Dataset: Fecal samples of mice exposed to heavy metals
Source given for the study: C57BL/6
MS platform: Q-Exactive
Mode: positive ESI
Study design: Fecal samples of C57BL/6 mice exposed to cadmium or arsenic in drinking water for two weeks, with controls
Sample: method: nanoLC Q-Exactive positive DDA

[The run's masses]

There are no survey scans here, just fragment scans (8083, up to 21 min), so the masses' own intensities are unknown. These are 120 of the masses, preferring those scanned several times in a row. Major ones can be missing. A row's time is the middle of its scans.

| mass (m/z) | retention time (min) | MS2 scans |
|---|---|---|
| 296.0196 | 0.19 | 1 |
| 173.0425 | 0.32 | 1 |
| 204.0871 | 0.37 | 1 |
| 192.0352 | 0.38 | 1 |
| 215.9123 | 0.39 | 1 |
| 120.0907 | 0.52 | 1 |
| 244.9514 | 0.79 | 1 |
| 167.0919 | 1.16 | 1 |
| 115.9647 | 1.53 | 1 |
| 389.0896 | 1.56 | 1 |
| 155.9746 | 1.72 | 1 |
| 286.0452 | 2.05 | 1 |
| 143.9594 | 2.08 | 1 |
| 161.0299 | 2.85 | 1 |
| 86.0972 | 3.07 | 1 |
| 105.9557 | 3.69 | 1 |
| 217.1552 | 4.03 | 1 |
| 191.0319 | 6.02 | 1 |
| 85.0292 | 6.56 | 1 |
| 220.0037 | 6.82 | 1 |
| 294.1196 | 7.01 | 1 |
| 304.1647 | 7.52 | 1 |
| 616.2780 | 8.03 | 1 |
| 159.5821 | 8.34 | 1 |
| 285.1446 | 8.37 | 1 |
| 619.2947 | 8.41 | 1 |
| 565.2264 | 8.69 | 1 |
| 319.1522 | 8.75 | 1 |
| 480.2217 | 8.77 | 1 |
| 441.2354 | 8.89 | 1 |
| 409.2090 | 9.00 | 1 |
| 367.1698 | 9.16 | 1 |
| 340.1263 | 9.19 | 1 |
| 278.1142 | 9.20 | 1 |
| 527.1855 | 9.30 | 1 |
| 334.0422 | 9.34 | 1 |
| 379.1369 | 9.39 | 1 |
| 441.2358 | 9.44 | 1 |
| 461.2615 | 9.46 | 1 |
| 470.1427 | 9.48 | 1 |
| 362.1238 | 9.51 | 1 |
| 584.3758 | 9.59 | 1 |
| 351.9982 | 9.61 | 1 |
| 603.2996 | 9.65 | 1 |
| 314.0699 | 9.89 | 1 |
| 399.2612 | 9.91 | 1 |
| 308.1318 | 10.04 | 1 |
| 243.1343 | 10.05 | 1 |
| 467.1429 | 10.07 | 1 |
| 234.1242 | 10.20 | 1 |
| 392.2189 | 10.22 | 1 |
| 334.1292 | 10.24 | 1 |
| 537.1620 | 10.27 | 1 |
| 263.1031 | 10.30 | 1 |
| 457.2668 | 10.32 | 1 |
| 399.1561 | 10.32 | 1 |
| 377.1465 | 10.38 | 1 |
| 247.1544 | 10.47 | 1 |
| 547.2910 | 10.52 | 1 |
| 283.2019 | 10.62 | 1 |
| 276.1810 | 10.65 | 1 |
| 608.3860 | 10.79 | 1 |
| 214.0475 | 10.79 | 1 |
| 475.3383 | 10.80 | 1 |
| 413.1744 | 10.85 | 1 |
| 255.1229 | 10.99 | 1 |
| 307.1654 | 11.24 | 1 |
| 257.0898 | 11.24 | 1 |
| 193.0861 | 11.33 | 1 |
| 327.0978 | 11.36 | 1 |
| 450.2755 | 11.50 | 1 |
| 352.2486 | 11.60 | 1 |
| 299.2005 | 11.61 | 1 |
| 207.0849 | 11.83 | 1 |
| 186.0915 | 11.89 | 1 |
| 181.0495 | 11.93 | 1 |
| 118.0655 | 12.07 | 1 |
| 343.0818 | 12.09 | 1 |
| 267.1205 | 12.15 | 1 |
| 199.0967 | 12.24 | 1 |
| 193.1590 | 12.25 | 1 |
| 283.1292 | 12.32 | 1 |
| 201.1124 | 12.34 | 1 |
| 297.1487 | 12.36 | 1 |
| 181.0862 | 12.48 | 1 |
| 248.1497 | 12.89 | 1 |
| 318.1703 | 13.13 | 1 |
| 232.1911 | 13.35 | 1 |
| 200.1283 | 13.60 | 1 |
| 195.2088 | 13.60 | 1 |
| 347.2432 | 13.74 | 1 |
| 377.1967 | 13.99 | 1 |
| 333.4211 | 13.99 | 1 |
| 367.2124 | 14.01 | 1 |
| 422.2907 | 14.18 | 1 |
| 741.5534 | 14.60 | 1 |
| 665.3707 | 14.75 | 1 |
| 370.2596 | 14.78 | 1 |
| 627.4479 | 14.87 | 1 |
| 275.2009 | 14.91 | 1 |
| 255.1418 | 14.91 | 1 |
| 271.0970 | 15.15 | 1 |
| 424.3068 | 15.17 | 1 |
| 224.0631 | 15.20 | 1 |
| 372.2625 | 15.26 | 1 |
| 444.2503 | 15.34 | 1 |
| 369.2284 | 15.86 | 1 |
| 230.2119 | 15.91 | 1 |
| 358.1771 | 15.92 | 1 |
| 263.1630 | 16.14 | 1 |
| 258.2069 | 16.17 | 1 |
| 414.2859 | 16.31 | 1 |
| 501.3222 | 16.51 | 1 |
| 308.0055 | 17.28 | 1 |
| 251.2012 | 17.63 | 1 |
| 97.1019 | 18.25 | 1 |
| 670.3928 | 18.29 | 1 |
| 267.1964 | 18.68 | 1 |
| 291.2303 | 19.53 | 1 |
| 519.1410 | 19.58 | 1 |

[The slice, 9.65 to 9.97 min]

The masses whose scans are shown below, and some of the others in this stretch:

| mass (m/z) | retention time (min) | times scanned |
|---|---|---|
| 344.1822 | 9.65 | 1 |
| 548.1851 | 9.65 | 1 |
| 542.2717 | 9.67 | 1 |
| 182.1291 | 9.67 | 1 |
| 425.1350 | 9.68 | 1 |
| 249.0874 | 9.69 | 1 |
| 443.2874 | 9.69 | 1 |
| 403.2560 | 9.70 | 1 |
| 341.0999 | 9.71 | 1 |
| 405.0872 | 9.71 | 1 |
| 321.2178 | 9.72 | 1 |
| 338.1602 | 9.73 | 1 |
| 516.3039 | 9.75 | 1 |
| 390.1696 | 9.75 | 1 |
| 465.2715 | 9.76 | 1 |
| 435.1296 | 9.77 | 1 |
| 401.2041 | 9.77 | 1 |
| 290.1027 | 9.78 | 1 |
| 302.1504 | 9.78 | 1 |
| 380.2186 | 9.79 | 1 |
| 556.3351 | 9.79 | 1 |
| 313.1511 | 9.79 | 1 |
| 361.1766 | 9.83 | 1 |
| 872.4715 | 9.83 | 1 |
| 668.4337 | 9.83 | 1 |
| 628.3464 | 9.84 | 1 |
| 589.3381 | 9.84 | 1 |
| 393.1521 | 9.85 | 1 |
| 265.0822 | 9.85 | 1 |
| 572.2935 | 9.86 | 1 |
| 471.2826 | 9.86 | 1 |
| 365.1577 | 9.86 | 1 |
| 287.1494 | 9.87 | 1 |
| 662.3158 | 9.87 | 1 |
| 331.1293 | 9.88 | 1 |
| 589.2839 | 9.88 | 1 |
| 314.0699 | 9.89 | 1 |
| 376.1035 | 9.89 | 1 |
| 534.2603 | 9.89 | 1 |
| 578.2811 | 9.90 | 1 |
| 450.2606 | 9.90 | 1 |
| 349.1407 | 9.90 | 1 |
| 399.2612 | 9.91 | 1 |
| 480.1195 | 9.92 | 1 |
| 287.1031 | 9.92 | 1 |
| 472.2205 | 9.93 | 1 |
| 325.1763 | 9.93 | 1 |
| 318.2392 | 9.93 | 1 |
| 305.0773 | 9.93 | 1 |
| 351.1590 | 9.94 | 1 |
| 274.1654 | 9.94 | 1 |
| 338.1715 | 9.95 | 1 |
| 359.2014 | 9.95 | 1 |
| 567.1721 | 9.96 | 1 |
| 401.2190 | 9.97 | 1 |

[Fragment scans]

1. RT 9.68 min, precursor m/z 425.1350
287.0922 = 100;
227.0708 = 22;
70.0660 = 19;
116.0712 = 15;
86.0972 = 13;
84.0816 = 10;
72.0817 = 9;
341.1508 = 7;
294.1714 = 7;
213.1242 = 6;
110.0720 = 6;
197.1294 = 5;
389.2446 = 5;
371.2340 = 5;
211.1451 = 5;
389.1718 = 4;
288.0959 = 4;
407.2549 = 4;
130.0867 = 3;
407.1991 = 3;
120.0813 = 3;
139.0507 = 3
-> Ranked ion formulas (unconfirmed): C22H21N2O7+, score 0.64. Top candidate: [M+H]+ of C22H20N2O7. Assuming C22H21N2O7+: fragments: 341.1508 C19H21N2O4+, 287.0922 C16H15O5+, 227.0708 C14H11O3+, 116.0712 C5H10NO2+, 86.0972 C5H12N+, 84.0816 C5H10N+, 72.0817 C4H10N+, 70.0660 C4H8N+.

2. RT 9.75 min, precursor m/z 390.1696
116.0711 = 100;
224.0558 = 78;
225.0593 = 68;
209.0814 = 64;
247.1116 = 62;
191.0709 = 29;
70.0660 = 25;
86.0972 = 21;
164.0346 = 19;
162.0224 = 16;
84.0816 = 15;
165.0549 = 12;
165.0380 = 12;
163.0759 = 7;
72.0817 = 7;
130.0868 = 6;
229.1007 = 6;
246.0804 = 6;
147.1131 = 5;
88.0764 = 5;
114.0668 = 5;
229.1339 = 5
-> Likely formula C16H27N3O6S ([M+H]+, ion C16H28N3O6S+). Likely class: Carboxylic acids and derivatives.
Peak formulas, by exact mass: 247.1116 C10H19N2O3S+; 246.0804 C10H16NO4S+; 229.1339 C14H17N2O+; 229.1007 C10H17N2O2S+; 225.0593 C11H13O3S+; 224.0558 C10H10NO5+; 209.0814 C11H13O4+; 191.0709 C11H11O3+; 165.0549 C9H9O3+; 165.0380 C9H9OS+; 164.0346 C8H6NO3+; 163.0759 C10H11O2+; 162.0224 C5H8NO3S+; 147.1131 C6H15N2O2+; 130.0868 C6H12NO2+; 116.0711 C5H10NO2+; 114.0668 C4H8N3O+; 88.0764 C4H10NO+; 86.0972 C5H12N+; 84.0816 C5H10N+; 72.0817 C4H10N+; 70.0660 C4H8N+

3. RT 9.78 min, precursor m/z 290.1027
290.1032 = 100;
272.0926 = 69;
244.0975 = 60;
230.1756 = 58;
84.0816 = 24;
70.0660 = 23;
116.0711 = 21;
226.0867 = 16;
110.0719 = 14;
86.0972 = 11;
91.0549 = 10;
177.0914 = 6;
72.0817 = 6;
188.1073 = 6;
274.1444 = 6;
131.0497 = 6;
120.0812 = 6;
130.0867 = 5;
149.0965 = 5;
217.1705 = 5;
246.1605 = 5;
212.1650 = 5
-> Likely formula C15H15NO5 ([M+H]+, ion C15H16NO5+).
Peak formulas, by exact mass: 290.1032 precursor; 272.0926 C15H14NO4+ (H2O lost); 244.0975 C14H14NO3+ (CH2O2 lost); 226.0867 C14H12NO2+ (CH2O2 + H2O lost); 188.1073 C12H14NO+; 177.0914 C11H13O2+; 149.0965 C10H13O+; 131.0497 C9H7O+; 120.0812 C8H10N+; 116.0711 C5H10NO2+; 91.0549 C7H7+; 84.0816 C5H10N+; 72.0817 C4H10N+; 70.0660 C4H8N+
Possible structures for C15H15NO5 [M+H]+ (probability): O=C(O)C=CC=CC(=O)NC(Cc1ccccc1)C(=O)O (in silico) 11%; not listed 89%

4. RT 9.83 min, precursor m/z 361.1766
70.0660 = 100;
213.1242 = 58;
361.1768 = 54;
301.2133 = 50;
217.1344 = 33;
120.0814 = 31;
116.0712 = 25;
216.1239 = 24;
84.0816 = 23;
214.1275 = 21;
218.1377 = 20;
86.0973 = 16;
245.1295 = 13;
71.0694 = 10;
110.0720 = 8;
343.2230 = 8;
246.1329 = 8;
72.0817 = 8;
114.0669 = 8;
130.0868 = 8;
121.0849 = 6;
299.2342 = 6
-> Likely formula C19H24N2O5 ([M+H]+, ion C19H25N2O5+).
Peak formulas, by exact mass: 361.1768 precursor; 245.1295 C14H17N2O2+; 217.1344 C13H17N2O+; 216.1239 C10H18NO4+; 213.1242 C10H17N2O3+; 130.0868 C6H12NO2+; 120.0814 C8H10N+; 116.0712 C5H10NO2+; 86.0973 C5H12N+; 84.0816 C5H10N+; 72.0817 C4H10N+; 70.0660 C4H8N+

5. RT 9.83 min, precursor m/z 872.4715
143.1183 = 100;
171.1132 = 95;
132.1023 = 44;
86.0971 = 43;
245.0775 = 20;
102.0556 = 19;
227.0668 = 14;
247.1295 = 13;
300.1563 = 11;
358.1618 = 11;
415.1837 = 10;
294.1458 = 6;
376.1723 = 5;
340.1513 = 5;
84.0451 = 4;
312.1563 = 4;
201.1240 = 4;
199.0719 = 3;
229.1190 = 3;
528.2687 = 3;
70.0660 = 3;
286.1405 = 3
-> Small ions: 102.0556 C4H8NO2+, 86.0971 C5H12N+. Commonly read as 86.0971 (leucine or isoleucine immonium), though other structures fit.

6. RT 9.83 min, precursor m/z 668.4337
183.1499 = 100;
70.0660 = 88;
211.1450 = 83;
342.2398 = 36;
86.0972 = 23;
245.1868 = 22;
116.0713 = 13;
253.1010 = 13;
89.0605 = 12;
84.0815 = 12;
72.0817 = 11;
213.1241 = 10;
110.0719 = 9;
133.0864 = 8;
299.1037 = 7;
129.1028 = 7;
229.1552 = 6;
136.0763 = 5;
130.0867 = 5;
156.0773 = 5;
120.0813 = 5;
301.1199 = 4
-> Small ions: 136.0763 C8H10NO+, 133.0864 C6H13O3+, 129.1028 C6H13N2O+, 116.0713 C5H10NO2+, 110.0719 C5H8N3+, 89.0605 C4H9O2+, 86.0972 C5H12N+, 84.0815 C5H10N+, 72.0817 C4H10N+, 70.0660 C4H8N+. Commonly read as 70.0660 (proline immonium), though other structures fit.

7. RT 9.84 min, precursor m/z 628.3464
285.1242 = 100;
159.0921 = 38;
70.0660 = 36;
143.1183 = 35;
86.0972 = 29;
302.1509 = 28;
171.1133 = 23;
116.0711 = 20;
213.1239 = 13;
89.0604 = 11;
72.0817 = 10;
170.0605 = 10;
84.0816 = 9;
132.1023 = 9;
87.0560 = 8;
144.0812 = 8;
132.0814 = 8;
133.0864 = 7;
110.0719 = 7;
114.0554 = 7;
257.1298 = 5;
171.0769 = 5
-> Small ions: 171.0769 C7H11N2O3+, 159.0921 C10H11N2+, 144.0812 C10H10N+, 133.0864 C6H13O3+, 132.0814 C9H10N+, 116.0711 C5H10NO2+, 114.0554 C5H8NO2+, 110.0719 C5H8N3+, 89.0604 C4H9O2+, 87.0560 C3H7N2O+, 86.0972 C5H12N+, 84.0816 C5H10N+, 72.0817 C4H10N+, 70.0660 C4H8N+. Commonly read as 159.0921 (tryptophan immonium), 86.0972 (leucine or isoleucine immonium), 70.0660 (proline immonium), though other structures fit.

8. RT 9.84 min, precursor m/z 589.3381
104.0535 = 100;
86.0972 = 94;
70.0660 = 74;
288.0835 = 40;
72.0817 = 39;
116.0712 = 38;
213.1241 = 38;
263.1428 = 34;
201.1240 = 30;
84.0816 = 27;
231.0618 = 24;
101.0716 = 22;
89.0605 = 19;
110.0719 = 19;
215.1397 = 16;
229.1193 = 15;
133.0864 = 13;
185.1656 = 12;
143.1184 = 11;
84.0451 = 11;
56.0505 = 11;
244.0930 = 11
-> Small ions: 143.1184 C7H15N2O+, 133.0864 C6H13O3+, 116.0712 C5H10NO2+, 110.0719 C5H8N3+, 101.0716 C4H9N2O+, 89.0605 C4H9O2+, 86.0972 C5H12N+, 84.0816 C5H10N+, 84.0451 C4H6NO+, 72.0817 C4H10N+, 70.0660 C4H8N+, 56.0505 C3H6N+. Commonly read as 110.0719 (histidine immonium), 89.0605 (polyethylene glycol unit), 86.0972 (leucine or isoleucine immonium), though other structures fit.

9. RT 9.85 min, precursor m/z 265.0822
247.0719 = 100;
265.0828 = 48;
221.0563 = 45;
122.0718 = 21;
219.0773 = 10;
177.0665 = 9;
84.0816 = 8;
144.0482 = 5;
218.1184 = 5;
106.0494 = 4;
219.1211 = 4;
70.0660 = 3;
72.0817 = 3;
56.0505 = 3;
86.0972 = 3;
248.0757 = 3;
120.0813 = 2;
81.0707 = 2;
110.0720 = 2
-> Ion formula probably C12H13N2O5+.
Peak formulas, by exact mass: 265.0828 precursor; 247.0719 C12H11N2O4+ (H2O lost); 221.0563 C10H9N2O4+ (C2H4O lost); 219.0773 C11H11N2O3+ (CH2O2 lost); 177.0665 C9H9N2O2+ (C3H4O3 lost)

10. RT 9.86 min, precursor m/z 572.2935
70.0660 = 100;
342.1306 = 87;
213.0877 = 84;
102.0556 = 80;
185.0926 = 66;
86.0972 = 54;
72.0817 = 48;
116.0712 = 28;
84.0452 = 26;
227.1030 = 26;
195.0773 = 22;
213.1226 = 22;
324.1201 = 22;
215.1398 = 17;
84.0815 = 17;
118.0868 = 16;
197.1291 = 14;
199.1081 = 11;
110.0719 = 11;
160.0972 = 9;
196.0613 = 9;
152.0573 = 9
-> Likely formula C25H41N5O10 ([M+H]+, ion C25H42N5O10+). Likely class: Polypeptides.
Peak formulas, by exact mass: 342.1306 C14H20N3O7+; 324.1201 C14H18N3O6+; 227.1030 C10H15N2O4+; 215.1398 C10H19N2O3+; 213.1226 C8H15N5O2+•; 213.0877 C9H13N2O4+; 199.1081 C9H15N2O3+; 197.1291 C10H17N2O2+; 196.0613 C9H10NO4+; 195.0773 C9H11N2O3+; 185.0926 C8H13N2O3+; 160.0972 C7H14NO3+; 152.0573 C5H6N5O+; 118.0868 C5H12NO2+; 116.0712 C5H10NO2+; 110.0719 C5H8N3+; 102.0556 C4H8NO2+; 86.0972 C5H12N+; 84.0815 C5H10N+; 84.0452 C4H6NO+; 72.0817 C4H10N+; 70.0660 C4H8N+

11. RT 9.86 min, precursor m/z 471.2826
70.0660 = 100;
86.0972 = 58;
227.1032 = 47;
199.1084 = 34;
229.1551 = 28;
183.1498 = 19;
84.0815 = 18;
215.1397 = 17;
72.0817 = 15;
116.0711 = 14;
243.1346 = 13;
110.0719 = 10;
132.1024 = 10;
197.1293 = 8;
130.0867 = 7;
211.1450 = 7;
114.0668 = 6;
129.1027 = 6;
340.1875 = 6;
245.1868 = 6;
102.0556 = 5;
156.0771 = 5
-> Likely formula C22H38N4O7 ([M+H]+, ion C22H39N4O7+).
Peak formulas, by exact mass: 340.1875 C16H26N3O5+; 245.1868 C12H25N2O3+; 243.1346 C11H19N2O4+; 229.1551 C11H21N2O3+; 227.1032 C10H15N2O4+; 215.1397 C10H19N2O3+; 211.1450 C11H19N2O2+; 199.1084 C9H15N2O3+; 197.1293 C10H17N2O2+; 183.1498 C10H19N2O+; 156.0771 C6H10N3O2+; 132.1024 C6H14NO2+; 130.0867 C6H12NO2+; 129.1027 C6H13N2O+; 116.0711 C5H10NO2+; 114.0668 C4H8N3O+; 110.0719 C5H8N3+; 102.0556 C4H8NO2+; 86.0972 C5H12N+; 84.0815 C5H10N+; 72.0817 C4H10N+; 70.0660 C4H8N+

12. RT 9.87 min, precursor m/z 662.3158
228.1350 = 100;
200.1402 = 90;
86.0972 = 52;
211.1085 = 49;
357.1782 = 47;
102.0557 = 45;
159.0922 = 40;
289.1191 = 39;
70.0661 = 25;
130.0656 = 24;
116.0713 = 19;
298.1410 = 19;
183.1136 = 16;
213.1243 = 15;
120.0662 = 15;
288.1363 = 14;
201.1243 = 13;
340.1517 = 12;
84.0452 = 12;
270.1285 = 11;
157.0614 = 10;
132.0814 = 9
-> Likely formula C30H43N7O10 ([M+H]+, ion C30H44N7O10+).
Peak formulas, by exact mass: 340.1517 C15H22N3O6+; 298.1410 C13H20N3O5+; 289.1191 C15H17N2O4+; 288.1363 C15H18N3O3+; 270.1285 C20H16N+; 228.1350 C10H18N3O3+; 213.1243 C10H17N2O3+; 211.1085 C10H15N2O3+; 201.1243 C9H17N2O3+; 200.1402 C9H18N3O2+; 183.1136 C9H15N2O2+; 159.0922 C10H11N2+; 157.0614 C6H9N2O3+; 132.0814 C9H10N+; 130.0656 C9H8N+; 120.0662 C4H10NO3+; 116.0713 C5H10NO2+; 102.0557 C4H8NO2+; 86.0972 C5H12N+; 84.0452 C4H6NO+; 70.0661 C4H8N+
Possible structures for C30H43N7O10 [M+H]+ (probability): CC(C)CC(NC(=O)C(N)CC(N)=O)C(=O)NC(CCC(=O)O)C(=O)NC(Cc1c[nH]c2ccccc12)C(=O)NC(C(=O)O)C(C)O (in silico) 15%; not listed 85%

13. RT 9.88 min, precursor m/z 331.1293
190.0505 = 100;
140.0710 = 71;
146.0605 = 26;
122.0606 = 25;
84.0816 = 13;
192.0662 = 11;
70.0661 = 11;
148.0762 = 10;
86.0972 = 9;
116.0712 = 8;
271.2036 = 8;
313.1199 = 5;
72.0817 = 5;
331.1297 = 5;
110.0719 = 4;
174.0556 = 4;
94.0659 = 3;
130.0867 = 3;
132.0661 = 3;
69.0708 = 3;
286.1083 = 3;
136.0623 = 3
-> Ion formula probably C17H19N2O5+.
Peak formulas, by exact mass: 331.1297 precursor; 313.1199 C17H17N2O4+ (H2O lost); 192.0662 C10H10NO3+; 190.0505 C10H8NO3+; 148.0762 C9H10NO+; 146.0605 C9H8NO+; 140.0710 C7H10NO2+; 122.0606 C7H8NO+; 116.0712 C5H10NO2+; 86.0972 C5H12N+; 84.0816 C5H10N+; 72.0817 C4H10N+; 70.0661 C4H8N+

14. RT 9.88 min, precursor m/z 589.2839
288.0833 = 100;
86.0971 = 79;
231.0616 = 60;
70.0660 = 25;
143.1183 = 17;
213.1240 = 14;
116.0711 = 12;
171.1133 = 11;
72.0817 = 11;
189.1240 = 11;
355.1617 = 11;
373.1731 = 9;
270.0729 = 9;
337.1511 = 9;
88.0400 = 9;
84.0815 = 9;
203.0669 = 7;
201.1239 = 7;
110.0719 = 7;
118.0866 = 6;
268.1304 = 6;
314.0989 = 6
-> Likely formula C24H40N6O11 ([M+H]+, ion C24H41N6O11+). This scan alone may not settle the call.
Peak formulas, by exact mass: 270.0729 C10H12N3O6+; 268.1304 C12H18N3O4+; 231.0616 C8H11N2O6+; 213.1240 C10H17N2O3+; 203.0669 C7H11N2O5+; 201.1239 C9H17N2O3+; 189.1240 C8H17N2O3+; 171.1133 C8H15N2O2+; 143.1183 C7H15N2O+; 118.0866 C5H12NO2+; 116.0711 C5H10NO2+; 110.0719 C5H8N3+; 88.0400 C3H6NO2+; 86.0971 C5H12N+; 84.0815 C5H10N+; 72.0817 C4H10N+; 70.0660 C4H8N+

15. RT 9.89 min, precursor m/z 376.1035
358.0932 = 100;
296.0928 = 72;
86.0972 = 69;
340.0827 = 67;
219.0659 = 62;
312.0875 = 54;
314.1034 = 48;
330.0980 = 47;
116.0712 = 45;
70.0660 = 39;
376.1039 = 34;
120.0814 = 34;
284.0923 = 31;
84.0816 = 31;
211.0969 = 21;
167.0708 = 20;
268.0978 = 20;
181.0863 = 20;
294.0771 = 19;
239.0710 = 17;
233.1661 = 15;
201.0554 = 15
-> Composition C18H18NO8+; not identified further.
Peak formulas, by exact mass: 376.1039 precursor; 358.0932 C18H16NO7+ (H2O lost); 340.0827 C18H14NO6+ (2 H2O lost); 330.0980 C17H16NO6+ (CH2O2 lost); 314.1034 C17H16NO5+ (CH2O3 lost); 312.0875 C17H14NO5+ (CH2O2 + H2O lost); 296.0928 C17H14NO4+ (CH4O4 lost); 294.0771 C17H12NO4+; 284.0923 C16H14NO4+ (C2H4O4 lost); 268.0978 C16H14NO3+; 239.0710 C15H11O3+; 219.0659 C12H11O4+; 201.0554 C12H9O3+; 181.0863 C10H13O3+; 167.0708 C9H11O3+; 120.0814 C8H10N+; 116.0712 C5H10NO2+; 84.0816 C5H10N+; 70.0660 C4H8N+

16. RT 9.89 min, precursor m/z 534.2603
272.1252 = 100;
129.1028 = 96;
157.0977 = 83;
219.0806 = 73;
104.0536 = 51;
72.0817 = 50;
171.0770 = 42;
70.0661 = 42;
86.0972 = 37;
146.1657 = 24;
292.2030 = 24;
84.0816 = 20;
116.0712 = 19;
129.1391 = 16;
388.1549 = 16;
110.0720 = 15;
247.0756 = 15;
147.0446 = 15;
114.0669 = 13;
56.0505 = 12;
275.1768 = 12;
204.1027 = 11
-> Likely formula C22H39N5O8S ([M+H]+, ion C22H40N5O8S+).
Peak formulas, by exact mass: 388.1549 C16H26N3O6S+; 292.2030 C16H26N3O2+; 275.1768 C16H23N2O2+; 272.1252 C11H18N3O5+; 204.1027 C12H14NO2+; 171.0770 C7H11N2O3+; 157.0977 C7H13N2O2+; 147.0446 C9H7O2+; 146.1657 C7H20N3+; 129.1391 C7H17N2+; 129.1028 C6H13N2O+; 116.0712 C5H10NO2+; 114.0669 C4H8N3O+; 110.0720 C5H8N3+; 104.0536 C4H10NS+; 86.0972 C5H12N+; 84.0816 C5H10N+; 72.0817 C4H10N+; 70.0661 C4H8N+; 56.0505 C3H6N+

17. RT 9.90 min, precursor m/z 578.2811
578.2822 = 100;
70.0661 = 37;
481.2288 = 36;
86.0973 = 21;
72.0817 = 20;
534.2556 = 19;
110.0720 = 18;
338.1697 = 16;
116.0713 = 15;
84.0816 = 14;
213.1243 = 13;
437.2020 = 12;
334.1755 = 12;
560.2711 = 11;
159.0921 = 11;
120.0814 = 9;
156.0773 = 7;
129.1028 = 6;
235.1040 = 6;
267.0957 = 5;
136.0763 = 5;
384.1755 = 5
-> Likely formula C25H41N5O9 ([M+Na]+, ion C25H41N5NaO9+). Likely class: Polypeptides.
Peak formulas, by exact mass: 578.2822 precursor; 560.2711 C25H39N5NaO8+ (H2O lost); 534.2556 C23H37N5NaO8+ (C2H4O lost); 481.2288 C20H34N4NaO8+ (C5H7NO lost); 437.2020 C18H30N4NaO7+; 334.1755 C15H25N3NaO4+; 235.1040 C7H15N4O5+; 213.1243 C10H17N2O3+; 159.0921 C10H11N2+; 156.0773 C6H10N3O2+; 136.0763 C8H10NO+; 129.1028 C6H13N2O+; 120.0814 C8H10N+; 116.0713 C5H10NO2+; 110.0720 C5H8N3+; 86.0973 C5H12N+; 84.0816 C5H10N+; 72.0817 C4H10N+; 70.0661 C4H8N+

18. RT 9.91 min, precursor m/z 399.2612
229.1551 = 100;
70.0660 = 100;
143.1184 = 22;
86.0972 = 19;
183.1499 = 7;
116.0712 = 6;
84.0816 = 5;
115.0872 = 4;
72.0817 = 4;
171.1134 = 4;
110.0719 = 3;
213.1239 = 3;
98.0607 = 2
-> [M+H]+ of C19H34N4O5; a weak lead is CCC(C)C(NC(=O)C1CCCN1C(=O)C(NC(=O)C(C)N)C(C)C)C(=O)O or something close to it.
Peak formulas, by exact mass: 229.1551 C11H21N2O3+; 183.1499 C10H19N2O+; 143.1184 C7H15N2O+; 116.0712 C5H10NO2+; 115.0872 C5H11N2O+; 86.0972 C5H12N+; 84.0816 C5H10N+; 72.0817 C4H10N+; 70.0660 C4H8N+
Possible structures for C19H34N4O5 [M+H]+ (probability): CCC(C)C(NC(=O)C1CCCN1C(=O)C(NC(=O)C(C)N)C(C)C)C(=O)O 36%; CC(C)CC(NC(=O)C1CCCN1C(=O)C(NC(=O)C(C)N)C(C)C)C(=O)O (in silico) 3%; not listed 61%

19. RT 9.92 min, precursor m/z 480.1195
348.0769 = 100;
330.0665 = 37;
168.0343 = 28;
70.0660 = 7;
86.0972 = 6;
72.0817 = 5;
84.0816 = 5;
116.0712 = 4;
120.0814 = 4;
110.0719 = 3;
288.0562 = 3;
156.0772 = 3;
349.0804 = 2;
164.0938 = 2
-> Ion formula probably C19H22N5O8S+.
Peak formulas, by exact mass: 86.0972 C5H12N+; 84.0816 C5H10N+; 72.0817 C4H10N+; 70.0660 C4H8N+

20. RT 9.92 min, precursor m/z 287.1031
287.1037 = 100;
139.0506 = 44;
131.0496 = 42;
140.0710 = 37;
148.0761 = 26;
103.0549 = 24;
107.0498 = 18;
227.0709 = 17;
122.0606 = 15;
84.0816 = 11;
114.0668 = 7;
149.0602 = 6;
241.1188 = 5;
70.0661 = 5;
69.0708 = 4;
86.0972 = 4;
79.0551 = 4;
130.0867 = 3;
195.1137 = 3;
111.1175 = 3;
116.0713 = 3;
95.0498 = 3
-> C15H15N2O4+ fits the precursor's mass; [M+H]+ of C15H14N2O4. Structure not assigned.
Peak formulas, by exact mass: 287.1037 precursor; 227.0709 C14H11O3+ (CH4N2O lost); 149.0602 C9H9O2+; 148.0761 C9H10NO+; 140.0710 C7H10NO2+; 139.0506 C6H7N2O2+; 131.0496 C9H7O+; 122.0606 C7H8NO+; 116.0713 C5H10NO2+; 107.0498 C7H7O+; 103.0549 C8H7+; 95.0498 C6H7O+; 84.0816 C5H10N+; 79.0551 C6H7+; 70.0661 C4H8N+; 69.0708 C5H9+

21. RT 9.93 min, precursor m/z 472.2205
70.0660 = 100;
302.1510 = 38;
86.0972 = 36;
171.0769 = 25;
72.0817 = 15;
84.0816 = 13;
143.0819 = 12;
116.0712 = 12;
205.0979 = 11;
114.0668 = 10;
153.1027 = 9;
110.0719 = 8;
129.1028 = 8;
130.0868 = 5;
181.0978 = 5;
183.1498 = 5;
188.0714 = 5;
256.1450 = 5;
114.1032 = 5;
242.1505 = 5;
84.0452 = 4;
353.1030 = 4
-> Likely formula C23H29N5O6 ([M+H]+, ion C23H30N5O6+).
Peak formulas, by exact mass: 353.1030 C20H17O6+; 302.1510 C16H20N3O3+; 256.1450 C15H18N3O+; 242.1505 C11H20N3O3+; 205.0979 C11H13N2O2+; 188.0714 C11H10NO2+; 183.1498 C10H19N2O+; 181.0978 C9H13N2O2+; 171.0769 C7H11N2O3+; 153.1027 C8H13N2O+; 143.0819 C6H11N2O2+; 130.0868 C6H12NO2+; 129.1028 C6H13N2O+; 116.0712 C5H10NO2+; 114.1032 C5H12N3+; 114.0668 C4H8N3O+; 110.0719 C5H8N3+; 86.0972 C5H12N+; 84.0816 C5H10N+; 84.0452 C4H6NO+; 72.0817 C4H10N+; 70.0660 C4H8N+

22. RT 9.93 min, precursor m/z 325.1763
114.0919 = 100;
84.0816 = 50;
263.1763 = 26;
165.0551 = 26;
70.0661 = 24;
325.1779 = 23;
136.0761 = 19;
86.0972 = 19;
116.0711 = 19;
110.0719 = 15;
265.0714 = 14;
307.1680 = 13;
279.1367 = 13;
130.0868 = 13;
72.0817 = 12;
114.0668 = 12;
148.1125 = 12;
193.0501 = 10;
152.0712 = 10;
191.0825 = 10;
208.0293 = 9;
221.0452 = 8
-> Ion formula probably C16H25N2O5+.
Peak formulas, by exact mass: 325.1779 precursor; 307.1680 C16H23N2O4+ (H2O lost); 263.1763 C15H23N2O2+ (CH2O3 lost); 193.0501 C10H9O4+; 191.0825 C10H11N2O2+; 165.0551 C9H9O3+; 152.0712 C8H10NO2+; 148.1125 C10H14N+; 136.0761 C8H10NO+; 130.0868 C6H12NO2+; 116.0711 C5H10NO2+; 114.0919 C6H12NO+; 86.0972 C5H12N+; 84.0816 C5H10N+; 72.0817 C4H10N+; 70.0661 C4H8N+

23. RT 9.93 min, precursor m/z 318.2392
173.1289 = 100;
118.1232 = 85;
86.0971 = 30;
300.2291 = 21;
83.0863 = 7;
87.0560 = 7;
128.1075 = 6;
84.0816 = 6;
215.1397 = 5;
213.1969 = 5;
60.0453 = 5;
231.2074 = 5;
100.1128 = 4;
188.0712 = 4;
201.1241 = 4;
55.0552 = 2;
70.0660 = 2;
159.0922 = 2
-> Likely formula C15H31N3O4 ([M+H]+, ion C15H32N3O4+).
Peak formulas, by exact mass: 300.2291 C15H30N3O3+ (H2O lost); 231.2074 C12H27N2O2+ (C3H5NO2 lost); 215.1397 C10H19N2O3+; 213.1969 C12H25N2O+; 201.1241 C9H17N2O3+; 173.1289 C8H17N2O2+; 128.1075 C7H14NO+; 118.1232 C6H16NO+; 100.1128 C6H14N+; 87.0560 C3H7N2O+; 86.0971 C5H12N+; 84.0816 C5H10N+; 83.0863 C6H11+; 60.0453 C2H6NO+

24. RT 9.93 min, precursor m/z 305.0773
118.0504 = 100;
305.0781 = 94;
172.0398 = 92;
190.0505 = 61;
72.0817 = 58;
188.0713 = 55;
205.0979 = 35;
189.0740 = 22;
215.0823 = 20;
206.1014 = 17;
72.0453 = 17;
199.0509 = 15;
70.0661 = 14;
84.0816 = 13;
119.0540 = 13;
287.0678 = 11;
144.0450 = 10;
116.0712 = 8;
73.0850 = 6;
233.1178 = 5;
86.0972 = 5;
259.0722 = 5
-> Level 4: C14H12N2O6 | [M+H]+.
Peak formulas, by exact mass: 305.0781 precursor; 287.0678 C14H11N2O5+ (H2O lost); 259.0722 C13H11N2O4+ (CH2O2 lost); 215.0823 C12H11N2O2+ (C2H2O4 lost); 205.0979 C11H13N2O2+ (C3O4 lost); 199.0509 C11H7N2O2+; 190.0505 C10H8NO3+; 188.0713 C11H10NO2+; 172.0398 C10H6NO2+; 144.0450 C9H6NO+; 118.0504 C4H8NO3+; 72.0453 C3H6NO+; 70.0661 C4H8N+

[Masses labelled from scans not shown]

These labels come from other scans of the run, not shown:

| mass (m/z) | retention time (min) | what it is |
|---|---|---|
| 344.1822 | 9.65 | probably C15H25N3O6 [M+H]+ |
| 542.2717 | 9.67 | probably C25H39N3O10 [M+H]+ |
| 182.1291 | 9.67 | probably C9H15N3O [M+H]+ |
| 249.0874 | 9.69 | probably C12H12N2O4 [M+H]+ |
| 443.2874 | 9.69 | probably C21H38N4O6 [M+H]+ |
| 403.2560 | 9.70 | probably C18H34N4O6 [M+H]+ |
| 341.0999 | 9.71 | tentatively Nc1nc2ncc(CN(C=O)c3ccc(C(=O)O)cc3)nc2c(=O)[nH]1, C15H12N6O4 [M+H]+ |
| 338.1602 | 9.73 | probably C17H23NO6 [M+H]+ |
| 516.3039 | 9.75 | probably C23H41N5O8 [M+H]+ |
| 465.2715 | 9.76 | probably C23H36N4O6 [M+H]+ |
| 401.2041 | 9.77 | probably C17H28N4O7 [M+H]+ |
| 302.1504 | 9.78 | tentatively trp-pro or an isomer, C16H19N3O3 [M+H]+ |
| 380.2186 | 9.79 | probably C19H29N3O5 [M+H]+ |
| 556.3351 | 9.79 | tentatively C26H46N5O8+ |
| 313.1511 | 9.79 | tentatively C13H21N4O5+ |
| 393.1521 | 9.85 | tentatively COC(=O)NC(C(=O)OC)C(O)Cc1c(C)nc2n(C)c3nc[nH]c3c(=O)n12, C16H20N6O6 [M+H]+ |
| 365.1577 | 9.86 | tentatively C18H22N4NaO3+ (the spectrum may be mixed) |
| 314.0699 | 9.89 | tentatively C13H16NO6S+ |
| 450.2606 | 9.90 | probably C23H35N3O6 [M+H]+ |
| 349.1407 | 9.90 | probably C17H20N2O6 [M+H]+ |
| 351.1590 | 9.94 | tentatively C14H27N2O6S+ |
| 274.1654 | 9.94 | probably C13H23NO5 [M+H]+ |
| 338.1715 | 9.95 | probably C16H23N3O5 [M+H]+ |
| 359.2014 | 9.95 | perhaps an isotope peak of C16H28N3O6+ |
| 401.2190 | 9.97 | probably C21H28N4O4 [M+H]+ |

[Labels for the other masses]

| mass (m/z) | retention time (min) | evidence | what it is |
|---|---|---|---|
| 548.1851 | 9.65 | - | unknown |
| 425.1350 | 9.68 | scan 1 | unknown |
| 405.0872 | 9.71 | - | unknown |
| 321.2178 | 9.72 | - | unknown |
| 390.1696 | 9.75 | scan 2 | probably C16H27N3O6S [M+H]+ |
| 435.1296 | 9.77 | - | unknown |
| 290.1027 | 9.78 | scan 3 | probably C15H15NO5 [M+H]+ |
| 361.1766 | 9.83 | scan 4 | probably C19H24N2O5 [M+H]+ |
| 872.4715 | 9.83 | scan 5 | unknown |
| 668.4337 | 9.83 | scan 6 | unknown |
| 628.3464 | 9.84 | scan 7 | unknown |
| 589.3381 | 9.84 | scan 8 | unknown |
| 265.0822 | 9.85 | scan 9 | tentatively C12H13N2O5+ |
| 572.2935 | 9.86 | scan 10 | probably C25H41N5O10 [M+H]+ |
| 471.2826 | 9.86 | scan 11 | probably C22H38N4O7 [M+H]+ |
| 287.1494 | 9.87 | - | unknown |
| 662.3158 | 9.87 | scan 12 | probably C30H43N7O10 [M+H]+ |
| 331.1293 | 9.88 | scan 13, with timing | probably [M+H-H2O]+ of the molecule that gives 349.1407 (C17H20N2O6) |
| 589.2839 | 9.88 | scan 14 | probably C24H40N6O11 [M+H]+ |
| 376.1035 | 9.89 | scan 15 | C18H18NO8+ |
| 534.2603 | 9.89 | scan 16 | probably C22H39N5O8S [M+H]+ |
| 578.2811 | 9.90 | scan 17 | probably C25H41N5O9 [M+Na]+ |
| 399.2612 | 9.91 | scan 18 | tentatively CCC(C)C(NC(=O)C1CCCN1C(=O)C(NC(=O)C(C)N)C(C)C)C(=O)O or an isomer, C19H34N4O5 [M+H]+ |
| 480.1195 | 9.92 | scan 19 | tentatively C19H22N5O8S+ |
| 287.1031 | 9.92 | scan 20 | probably C15H14N2O4 [M+H]+ |
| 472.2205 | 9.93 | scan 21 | probably C23H29N5O6 [M+H]+ |
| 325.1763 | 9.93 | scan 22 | tentatively C16H25N2O5+ |
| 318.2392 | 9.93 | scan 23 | probably C15H31N3O4 [M+H]+ |
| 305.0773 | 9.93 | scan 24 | probably C14H12N2O6 [M+H]+ |
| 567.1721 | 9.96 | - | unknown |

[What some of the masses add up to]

- At 9.90 min, 2 masses probably come from one molecule, C17H20N2O6: 349.1407 [M+H]+ and 331.1293 [M+H-H2O]+.